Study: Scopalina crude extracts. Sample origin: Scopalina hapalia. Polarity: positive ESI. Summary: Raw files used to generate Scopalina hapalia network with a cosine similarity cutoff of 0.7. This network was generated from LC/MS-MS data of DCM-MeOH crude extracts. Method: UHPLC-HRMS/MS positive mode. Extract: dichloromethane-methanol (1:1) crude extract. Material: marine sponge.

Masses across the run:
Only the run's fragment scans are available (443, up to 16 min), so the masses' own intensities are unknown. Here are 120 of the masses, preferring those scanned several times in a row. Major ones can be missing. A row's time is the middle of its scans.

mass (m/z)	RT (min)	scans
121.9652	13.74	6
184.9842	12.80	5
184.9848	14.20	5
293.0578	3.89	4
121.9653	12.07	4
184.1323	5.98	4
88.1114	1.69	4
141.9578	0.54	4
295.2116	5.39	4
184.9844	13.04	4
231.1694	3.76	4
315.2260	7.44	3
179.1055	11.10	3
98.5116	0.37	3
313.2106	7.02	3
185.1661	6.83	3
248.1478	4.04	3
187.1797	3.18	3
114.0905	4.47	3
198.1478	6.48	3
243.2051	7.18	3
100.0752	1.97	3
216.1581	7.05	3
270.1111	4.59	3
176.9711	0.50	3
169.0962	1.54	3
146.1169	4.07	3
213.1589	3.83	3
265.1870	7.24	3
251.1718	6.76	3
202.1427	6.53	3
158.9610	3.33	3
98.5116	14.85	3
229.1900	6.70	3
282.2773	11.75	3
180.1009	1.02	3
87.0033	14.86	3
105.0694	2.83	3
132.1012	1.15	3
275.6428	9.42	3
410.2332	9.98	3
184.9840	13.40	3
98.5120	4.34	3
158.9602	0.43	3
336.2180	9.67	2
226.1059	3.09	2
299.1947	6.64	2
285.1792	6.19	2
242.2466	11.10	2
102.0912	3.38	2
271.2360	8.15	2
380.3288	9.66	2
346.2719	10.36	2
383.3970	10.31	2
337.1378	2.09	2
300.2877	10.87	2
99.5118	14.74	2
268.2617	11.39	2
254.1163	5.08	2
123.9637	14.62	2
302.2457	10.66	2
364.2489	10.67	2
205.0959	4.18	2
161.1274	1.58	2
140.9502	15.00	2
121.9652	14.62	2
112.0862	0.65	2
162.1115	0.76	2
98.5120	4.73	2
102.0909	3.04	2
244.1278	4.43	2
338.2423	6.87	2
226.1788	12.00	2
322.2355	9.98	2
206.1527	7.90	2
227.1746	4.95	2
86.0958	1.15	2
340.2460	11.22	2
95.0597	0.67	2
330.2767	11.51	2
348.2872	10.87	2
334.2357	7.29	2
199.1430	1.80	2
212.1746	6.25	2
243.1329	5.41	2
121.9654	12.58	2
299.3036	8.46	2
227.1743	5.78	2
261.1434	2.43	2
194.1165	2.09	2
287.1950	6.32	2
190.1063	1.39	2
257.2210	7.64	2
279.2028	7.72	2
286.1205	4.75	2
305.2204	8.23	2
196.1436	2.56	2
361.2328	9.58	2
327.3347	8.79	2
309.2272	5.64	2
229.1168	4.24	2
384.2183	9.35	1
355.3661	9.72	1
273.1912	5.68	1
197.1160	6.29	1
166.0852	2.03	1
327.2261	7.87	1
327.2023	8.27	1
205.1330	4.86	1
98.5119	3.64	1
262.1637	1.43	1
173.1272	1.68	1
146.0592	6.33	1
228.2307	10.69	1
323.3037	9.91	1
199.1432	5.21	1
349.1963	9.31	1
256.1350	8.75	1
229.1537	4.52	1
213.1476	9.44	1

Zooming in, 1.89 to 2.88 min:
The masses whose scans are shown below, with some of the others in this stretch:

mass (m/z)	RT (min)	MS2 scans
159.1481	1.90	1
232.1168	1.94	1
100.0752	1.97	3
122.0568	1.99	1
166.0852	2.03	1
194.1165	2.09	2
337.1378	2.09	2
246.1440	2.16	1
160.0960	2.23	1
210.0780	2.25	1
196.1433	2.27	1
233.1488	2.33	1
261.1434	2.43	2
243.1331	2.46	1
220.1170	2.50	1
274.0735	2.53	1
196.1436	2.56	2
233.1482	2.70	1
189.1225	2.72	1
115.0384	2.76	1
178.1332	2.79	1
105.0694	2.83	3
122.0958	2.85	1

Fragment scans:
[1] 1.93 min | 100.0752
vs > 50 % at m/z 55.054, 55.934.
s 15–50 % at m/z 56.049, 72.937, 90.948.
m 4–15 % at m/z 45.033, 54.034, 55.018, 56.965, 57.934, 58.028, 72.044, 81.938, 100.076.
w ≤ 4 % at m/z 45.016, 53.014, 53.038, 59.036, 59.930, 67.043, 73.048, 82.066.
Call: C5H10NO+; most likely C5H9NO as [M+H]+. No structure assigned. Some main peaks are unassigned, so the spectrum may be mixed.

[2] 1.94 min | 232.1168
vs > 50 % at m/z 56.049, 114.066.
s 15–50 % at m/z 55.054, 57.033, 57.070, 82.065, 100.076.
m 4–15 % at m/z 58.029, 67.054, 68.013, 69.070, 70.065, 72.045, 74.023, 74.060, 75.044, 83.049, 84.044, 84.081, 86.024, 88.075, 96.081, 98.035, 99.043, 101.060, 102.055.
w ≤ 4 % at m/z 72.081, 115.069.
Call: Best ion formula, uncertain: C10H18NO5+.
Annotated peaks: 55.054 C4H7+; 56.049 C3H6N+; 57.033 C3H5O+; 57.070 C4H9+; 58.029 C2H4NO+; 67.054 C5H7+; 68.013 C3H2NO+; 69.070 C5H9+; 70.065 C4H8N+; 72.045 C3H6NO+; 74.023 C2H4NO2+; 74.060 C3H8NO+; 75.044 C3H7O2+; 82.065 C5H8N+; 83.049 C5H7O+; 84.044 C4H6NO+; 84.081 C5H10N+; 86.024 C3H4NO2+; 88.075 C4H10NO+; 96.081 C6H10N+; 100.076 C5H10NO+; 101.060 C5H9O2+; 102.055 C4H8NO2+

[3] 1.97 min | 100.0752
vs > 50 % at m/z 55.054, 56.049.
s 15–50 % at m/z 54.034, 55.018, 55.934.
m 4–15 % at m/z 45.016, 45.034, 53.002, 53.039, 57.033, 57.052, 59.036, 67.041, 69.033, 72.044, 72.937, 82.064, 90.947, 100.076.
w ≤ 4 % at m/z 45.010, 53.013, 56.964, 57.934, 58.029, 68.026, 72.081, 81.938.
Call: C5H10NO+; most likely C5H9NO as [M+H]+. No structure assigned.
Annotated peaks: 45.034 C2H5O+; 53.002 C3HO+; 53.039 C4H5+; 54.034 C3H4N+; 55.018 C3H3O+; 55.054 C4H7+; 56.049 C3H6N+; 57.033 C3H5O+; 69.033 C4H5O+; 72.044 C3H6NO+; 82.064 C5H8N+; 100.076 C5H10NO+ precursor

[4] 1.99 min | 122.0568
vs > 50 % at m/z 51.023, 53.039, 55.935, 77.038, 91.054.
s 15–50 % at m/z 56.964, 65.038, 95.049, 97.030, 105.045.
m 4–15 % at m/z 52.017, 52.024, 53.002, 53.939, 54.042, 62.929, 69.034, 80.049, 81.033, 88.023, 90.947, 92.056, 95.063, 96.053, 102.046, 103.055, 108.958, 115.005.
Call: Appears at about the same time as scan 1, and the two masses fit one molecule, C5H9NO, as [M+H]+ there and [M+Na]+ here. So this ion is probably C5H9NNaO+.

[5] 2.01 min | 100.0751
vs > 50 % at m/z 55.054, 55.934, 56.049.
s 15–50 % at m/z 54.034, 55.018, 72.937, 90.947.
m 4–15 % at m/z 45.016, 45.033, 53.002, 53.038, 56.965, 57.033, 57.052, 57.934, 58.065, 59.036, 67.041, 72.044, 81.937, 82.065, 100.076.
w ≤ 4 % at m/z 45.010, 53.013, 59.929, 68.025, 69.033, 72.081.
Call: C5H10NO+; most likely C5H9NO as [M+H]+. No structure assigned.
Annotated peaks: 45.033 C2H5O+; 53.002 C3HO+; 53.038 C4H5+; 54.034 C3H4N+; 55.018 C3H3O+; 55.054 C4H7+; 56.049 C3H6N+; 57.033 C3H5O+; 58.065 C3H8N+; 72.044 C3H6NO+; 82.065 C5H8N+; 100.076 C5H10NO+ precursor

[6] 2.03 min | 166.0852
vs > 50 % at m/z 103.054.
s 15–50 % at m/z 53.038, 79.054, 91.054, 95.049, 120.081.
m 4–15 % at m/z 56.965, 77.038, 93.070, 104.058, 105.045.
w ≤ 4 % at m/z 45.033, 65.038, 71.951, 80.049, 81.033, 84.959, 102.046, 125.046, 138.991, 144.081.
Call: Tentative: Phenylalanine (C9H11NO2, [M+H]+), NC(Cc1ccccc1)C(=O)O, or a close isomer. Could also be CC(N)(C(=O)O)c1ccccc1. Belongs to Organic acids and derivatives > Carboxylic acids and derivatives.
Annotated peaks: 77.038 C6H5+; 79.054 C6H7+; 91.054 C7H7+; 93.070 C7H9+; 103.054 C8H7+; 120.081 C8H10N+

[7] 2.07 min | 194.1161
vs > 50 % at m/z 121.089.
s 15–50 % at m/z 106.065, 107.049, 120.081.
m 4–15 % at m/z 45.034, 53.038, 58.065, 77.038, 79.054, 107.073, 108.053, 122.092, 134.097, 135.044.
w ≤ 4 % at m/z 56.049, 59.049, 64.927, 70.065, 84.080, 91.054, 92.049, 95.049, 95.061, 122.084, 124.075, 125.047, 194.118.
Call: Composition C11H16NO2+; not identified further.
Annotated peaks: 45.034 C2H5O+; 53.038 C4H5+; 58.065 C3H8N+; 77.038 C6H5+; 79.054 C6H7+; 106.065 C7H8N+; 107.049 C7H7O+; 120.081 C8H10N+; 121.089 C8H11N+•; 134.097 C9H12N+; 135.044 C8H7O2+; 194.118 C11H16NO2+ precursor

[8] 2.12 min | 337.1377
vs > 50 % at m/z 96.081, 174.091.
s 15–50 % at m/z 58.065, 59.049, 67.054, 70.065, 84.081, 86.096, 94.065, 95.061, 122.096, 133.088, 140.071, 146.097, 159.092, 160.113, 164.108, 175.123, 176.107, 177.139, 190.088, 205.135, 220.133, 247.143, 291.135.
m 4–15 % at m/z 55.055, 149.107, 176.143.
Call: Fragments with one fitting formula: 159.092 C10H11N2+, 149.107 C9H13N2+, 140.071 C7H10NO2+, 122.096 C8H12N+, 96.081 C6H10N+, 95.061 C5H7N2+, 94.065 C6H8N+, 86.096 C5H12N+, 84.081 C5H10N+, 70.065 C4H8N+, 67.054 C5H7+, 59.049 C3H7O+, 58.065 C3H8N+, 55.055 C4H7+. No formula scored well. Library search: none.

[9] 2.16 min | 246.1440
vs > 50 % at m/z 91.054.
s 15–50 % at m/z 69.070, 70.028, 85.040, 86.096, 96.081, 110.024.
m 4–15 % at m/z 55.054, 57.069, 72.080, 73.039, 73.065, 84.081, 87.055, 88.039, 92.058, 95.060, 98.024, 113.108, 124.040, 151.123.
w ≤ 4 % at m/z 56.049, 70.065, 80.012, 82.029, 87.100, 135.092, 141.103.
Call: Fragments with one fitting formula: 113.108 C6H13N2+, 96.081 C6H10N+, 88.039 C3H6NO2+, 87.055 C3H7N2O+, 86.096 C5H12N+, 85.040 C3H5N2O+, 84.081 C5H10N+, 73.039 C2H5N2O+, 72.080 C4H10N+, 70.028 C3H4NO+, 69.070 C5H9+, 57.069 C4H9+, 55.054 C4H7+. No formula scored well. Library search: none.

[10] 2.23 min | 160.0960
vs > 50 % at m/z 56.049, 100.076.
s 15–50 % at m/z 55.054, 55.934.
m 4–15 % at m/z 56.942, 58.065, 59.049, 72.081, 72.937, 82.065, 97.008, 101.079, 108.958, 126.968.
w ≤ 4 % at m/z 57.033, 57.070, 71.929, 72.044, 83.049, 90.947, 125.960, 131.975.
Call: [M+H]+ of C7H13NO3; probably C2:0 N-Acyl 5-aminovaleric acid, CC(=O)NCCCCC(=O)O or a near isomer.
Structure candidates for C7H13NO3 [M+H]+, most likely first: C2:0 N-Acyl 5-aminovaleric acid, CC(=O)NCCCCC(=O)O: 46%; something else: 54%
Annotated peaks: 55.054 C4H7+; 56.049 C3H6N+; 58.065 C3H8N+; 59.049 C3H7O+; 72.081 C4H10N+; 82.065 C5H8N+; 100.076 C5H10NO+

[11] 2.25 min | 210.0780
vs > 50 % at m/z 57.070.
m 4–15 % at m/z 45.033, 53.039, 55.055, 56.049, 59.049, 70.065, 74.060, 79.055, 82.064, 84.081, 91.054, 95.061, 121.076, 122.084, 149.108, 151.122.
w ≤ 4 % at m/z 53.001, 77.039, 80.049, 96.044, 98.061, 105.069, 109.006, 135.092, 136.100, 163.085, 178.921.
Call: Best ion formula, uncertain: C7H16NO4S+. The call may need more than this one scan.
Annotated peaks: 45.033 C2H5O+; 53.039 C4H5+; 55.055 C4H7+; 56.049 C3H6N+; 57.070 C4H9+; 59.049 C3H7O+; 70.065 C4H8N+; 74.060 C3H8NO+; 79.055 C6H7+; 82.064 C5H8N+; 84.081 C5H10N+; 91.054 C7H7+

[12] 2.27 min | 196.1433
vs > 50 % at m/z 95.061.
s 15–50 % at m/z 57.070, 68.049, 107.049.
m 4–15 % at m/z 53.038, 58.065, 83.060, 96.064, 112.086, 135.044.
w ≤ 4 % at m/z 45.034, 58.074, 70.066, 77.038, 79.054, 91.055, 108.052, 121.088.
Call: C10H18N3O+; most likely C10H17N3O as [M+H]+. No structure assigned.
Annotated peaks: 53.038 C4H5+; 57.070 C4H9+; 58.065 C3H8N+; 68.049 C4H6N+; 83.060 C4H7N2+; 95.061 C5H7N2+; 107.049 C7H7O+; 112.086 C5H10N3+

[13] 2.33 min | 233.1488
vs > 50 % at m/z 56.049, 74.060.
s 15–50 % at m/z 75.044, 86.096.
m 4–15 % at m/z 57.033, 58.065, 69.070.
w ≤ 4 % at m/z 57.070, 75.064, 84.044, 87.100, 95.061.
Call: Tentative: Threonylleucine (C10H20N2O4, [M+H]+), CC(C)CC(NC(=O)C(N)C(C)O)C(=O)O, or a close isomer. Alternative with the same formula: Thr-Ile (CCC(C)C(NC(=O)C(N)C(C)O)C(=O)O). Compound class: Organic acids and derivatives > Carboxylic acids and derivatives.
Annotated peaks: 56.049 C3H6N+; 57.033 C3H5O+; 58.065 C3H8N+; 74.060 C3H8NO+; 84.044 C4H6NO+; 86.096 C5H12N+

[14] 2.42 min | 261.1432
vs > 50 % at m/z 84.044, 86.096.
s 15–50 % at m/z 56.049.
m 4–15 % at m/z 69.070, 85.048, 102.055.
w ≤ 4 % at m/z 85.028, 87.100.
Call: C11H21N2O5+; most likely C11H20N2O5 as [M+H]+. No structure assigned. Class: Carboxylic acids and derivatives. This scan alone may not settle the call.
Structure candidates for C11H20N2O5 [M+H]+, most likely first: gamma-Glu-Ile, CCC(C)C(NC(=O)CCC(N)C(=O)O)C(=O)O: 11%; Glu-Leu, CC(C)CC(NC(=O)C(N)CCC(=O)O)C(=O)O: 5%; 2-[[(4S)-4-amino-4-carboxybutanoyl]amino]hexanoic acid, CCCCC(NC(=O)CCC(N)C(=O)O)C(=O)O: 4%; something else: 80%
Annotated peaks: 56.049 C3H6N+; 69.070 C5H9+; 84.044 C4H6NO+; 86.096 C5H12N+; 102.055 C4H8NO2+

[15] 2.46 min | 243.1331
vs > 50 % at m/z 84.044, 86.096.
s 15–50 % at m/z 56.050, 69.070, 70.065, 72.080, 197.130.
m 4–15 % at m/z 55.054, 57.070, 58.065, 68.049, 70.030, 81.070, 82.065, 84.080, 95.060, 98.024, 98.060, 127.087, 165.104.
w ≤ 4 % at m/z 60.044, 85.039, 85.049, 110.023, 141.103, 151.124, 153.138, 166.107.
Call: C11H19N2O4+; most likely C11H18N2O4 as [M+H]+. No structure assigned. This scan alone may not settle the call.
Annotated peaks: 55.054 C4H7+; 56.050 C3H6N+; 57.070 C4H9+; 58.065 C3H8N+; 68.049 C4H6N+; 69.070 C5H9+; 70.030 C3H4NO+; 70.065 C4H8N+; 72.080 C4H10N+; 81.070 C6H9+; 82.065 C5H8N+; 84.044 C4H6NO+; 84.080 C5H10N+; 86.096 C5H12N+; 95.060 C5H7N2+; 98.024 C4H4NO2+; 98.060 C5H8NO+; 127.087 C6H11N2O+

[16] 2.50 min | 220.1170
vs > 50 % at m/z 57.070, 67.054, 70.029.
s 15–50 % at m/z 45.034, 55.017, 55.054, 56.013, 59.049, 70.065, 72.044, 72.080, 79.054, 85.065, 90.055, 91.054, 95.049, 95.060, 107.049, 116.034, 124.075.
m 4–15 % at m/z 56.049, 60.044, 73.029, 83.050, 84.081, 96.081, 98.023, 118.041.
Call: Tentative: pantothenic acid (C9H17NO5, [M+H]+), CC(C)(CO)C(O)C(=O)NCCC(=O)O, or a close isomer.
Annotated peaks: 55.017 C3H3O+; 55.054 C4H7+; 56.013 C2H2NO+; 57.070 C4H9+; 59.049 C3H7O+; 60.044 C2H6NO+; 67.054 C5H7+; 70.029 C3H4NO+; 72.044 C3H6NO+; 73.029 C3H5O2+; 79.054 C6H7+; 85.065 C5H9O+; 90.055 C3H8NO2+; 95.049 C6H7O+; 96.081 C6H10N+; 98.023 C4H4NO2+; 116.034 C4H6NO3+; 124.075 C7H10NO+

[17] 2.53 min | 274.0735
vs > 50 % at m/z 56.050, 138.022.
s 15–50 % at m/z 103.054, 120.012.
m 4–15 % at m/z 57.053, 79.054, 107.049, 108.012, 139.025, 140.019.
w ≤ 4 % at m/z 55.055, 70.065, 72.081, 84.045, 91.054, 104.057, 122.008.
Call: Fragments with one fitting formula: 107.049 C7H7O+, 103.054 C8H7+, 79.054 C6H7+, 56.050 C3H6N+. No formula scored well. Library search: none.

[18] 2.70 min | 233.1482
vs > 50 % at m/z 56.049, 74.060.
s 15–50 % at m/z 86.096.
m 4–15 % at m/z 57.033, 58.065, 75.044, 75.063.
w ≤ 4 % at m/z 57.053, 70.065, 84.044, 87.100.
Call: Level 3: C10H20N2O4 | [M+H]+ | Threonylleucine or isomer | CC(C)CC(NC(=O)C(N)C(C)O)C(=O)O.
Annotated peaks: 56.049 C3H6N+; 57.033 C3H5O+; 58.065 C3H8N+; 70.065 C4H8N+; 74.060 C3H8NO+; 84.044 C4H6NO+; 86.096 C5H12N+

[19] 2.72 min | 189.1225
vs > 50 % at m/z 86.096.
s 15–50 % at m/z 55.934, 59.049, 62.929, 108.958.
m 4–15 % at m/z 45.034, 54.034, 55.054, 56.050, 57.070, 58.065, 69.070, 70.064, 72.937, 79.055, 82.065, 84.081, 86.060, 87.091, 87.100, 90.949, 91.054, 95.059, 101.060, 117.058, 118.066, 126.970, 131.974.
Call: Best ion formula, uncertain: C8H17N2O3+.
Annotated peaks: 45.034 C2H5O+; 54.034 C3H4N+; 55.054 C4H7+; 56.050 C3H6N+; 57.070 C4H9+; 58.065 C3H8N+; 59.049 C3H7O+; 69.070 C5H9+; 70.064 C4H8N+; 79.055 C6H7+; 82.065 C5H8N+; 84.081 C5H10N+; 86.060 C4H8NO+; 86.096 C5H12N+; 87.091 C4H11N2+; 91.054 C7H7+; 95.059 C5H7N2+; 101.060 C5H9O2+; 117.058 C8H7N+•; 118.066 C8H8N+

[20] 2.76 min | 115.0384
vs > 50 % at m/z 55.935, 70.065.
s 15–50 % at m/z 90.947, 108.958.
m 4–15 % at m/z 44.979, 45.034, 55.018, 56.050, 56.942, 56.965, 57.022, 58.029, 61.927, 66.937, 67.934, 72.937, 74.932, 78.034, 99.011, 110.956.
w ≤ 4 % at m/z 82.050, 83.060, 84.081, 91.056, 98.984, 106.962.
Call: Fragments with one fitting formula: 78.034 C5H4N+, 55.018 C3H3O+, 45.034 C2H5O+. No formula scored well. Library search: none.

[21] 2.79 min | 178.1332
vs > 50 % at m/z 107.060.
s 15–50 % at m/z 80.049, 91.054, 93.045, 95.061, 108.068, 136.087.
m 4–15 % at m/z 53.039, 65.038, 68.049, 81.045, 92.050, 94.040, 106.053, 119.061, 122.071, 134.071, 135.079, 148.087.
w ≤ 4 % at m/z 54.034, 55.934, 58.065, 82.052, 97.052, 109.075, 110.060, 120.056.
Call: Mass differences fit C3H6 to 136.087, C3H9N to 119.061. Fragments with one fitting formula: 134.071 C7H8N3+, 122.071 C6H8N3+, 119.061 C7H7N2+, 107.060 C6H7N2+, 95.061 C5H7N2+, 93.045 C5H5N2+, 92.050 C6H6N+, 91.054 C7H7+, 80.049 C5H6N+, 68.049 C4H6N+, 65.038 C5H5+, 53.039 C4H5+. Ranked ion formulas (unconfirmed): C10H16N3+, score 0.34. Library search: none. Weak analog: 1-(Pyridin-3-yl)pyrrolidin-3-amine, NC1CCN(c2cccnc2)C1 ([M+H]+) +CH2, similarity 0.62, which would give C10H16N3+.

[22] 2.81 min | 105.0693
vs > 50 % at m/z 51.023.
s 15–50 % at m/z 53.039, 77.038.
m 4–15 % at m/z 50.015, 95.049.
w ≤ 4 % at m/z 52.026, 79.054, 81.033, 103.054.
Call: Composition C8H9+; not identified further.
Annotated peaks: 51.023 C4H3+; 53.039 C4H5+; 77.038 C6H5+

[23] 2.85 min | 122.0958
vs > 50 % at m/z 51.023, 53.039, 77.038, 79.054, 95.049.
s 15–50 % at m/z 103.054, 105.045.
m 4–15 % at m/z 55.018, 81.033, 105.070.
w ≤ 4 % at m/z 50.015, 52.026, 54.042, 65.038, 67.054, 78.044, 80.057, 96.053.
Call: Composition C8H12N+; not identified further.
Annotated peaks: 51.023 C4H3+; 53.039 C4H5+; 77.038 C6H5+; 79.054 C6H7+; 105.070 C8H9+

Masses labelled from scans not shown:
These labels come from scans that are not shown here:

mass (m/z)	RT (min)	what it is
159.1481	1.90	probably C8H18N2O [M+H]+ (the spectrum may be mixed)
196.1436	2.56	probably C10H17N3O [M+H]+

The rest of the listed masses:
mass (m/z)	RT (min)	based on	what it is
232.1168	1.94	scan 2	tentatively C10H18NO5+
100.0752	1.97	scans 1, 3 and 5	probably C5H9NO [M+H]+ (the spectrum may be mixed)
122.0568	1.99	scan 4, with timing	probably [M+Na]+ of the molecule that gives 100.0752 (C5H9NO)
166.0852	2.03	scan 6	tentatively Phenylalanine or an isomer, C9H11NO2 [M+H]+
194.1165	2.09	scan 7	C11H16NO2+
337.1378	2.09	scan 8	unlabelled
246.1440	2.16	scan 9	unlabelled
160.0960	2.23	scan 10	likely C2:0 N-Acyl 5-aminovaleric acid or an isomer, C7H13NO3 [M+H]+
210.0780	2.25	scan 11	tentatively C7H16NO4S+
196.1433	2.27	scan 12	probably C10H17N3O [M+H]+
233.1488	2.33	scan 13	tentatively Threonylleucine or an isomer, C10H20N2O4 [M+H]+
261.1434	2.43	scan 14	probably C11H20N2O5 [M+H]+
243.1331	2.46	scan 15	probably C11H18N2O4 [M+H]+
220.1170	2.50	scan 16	tentatively pantothenic acid or an isomer, C9H17NO5 [M+H]+
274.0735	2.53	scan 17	unlabelled
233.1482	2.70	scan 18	tentatively Threonylleucine or an isomer, C10H20N2O4 [M+H]+
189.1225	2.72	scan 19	tentatively C8H17N2O3+
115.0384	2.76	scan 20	unlabelled
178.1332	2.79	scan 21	unlabelled
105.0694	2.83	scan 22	C8H9+
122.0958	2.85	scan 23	C8H12N+

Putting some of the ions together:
- At 1.97 min, 2 masses probably come from one molecule, C5H9NO: 100.0752 [M+H]+ and 122.0568 [M+Na]+.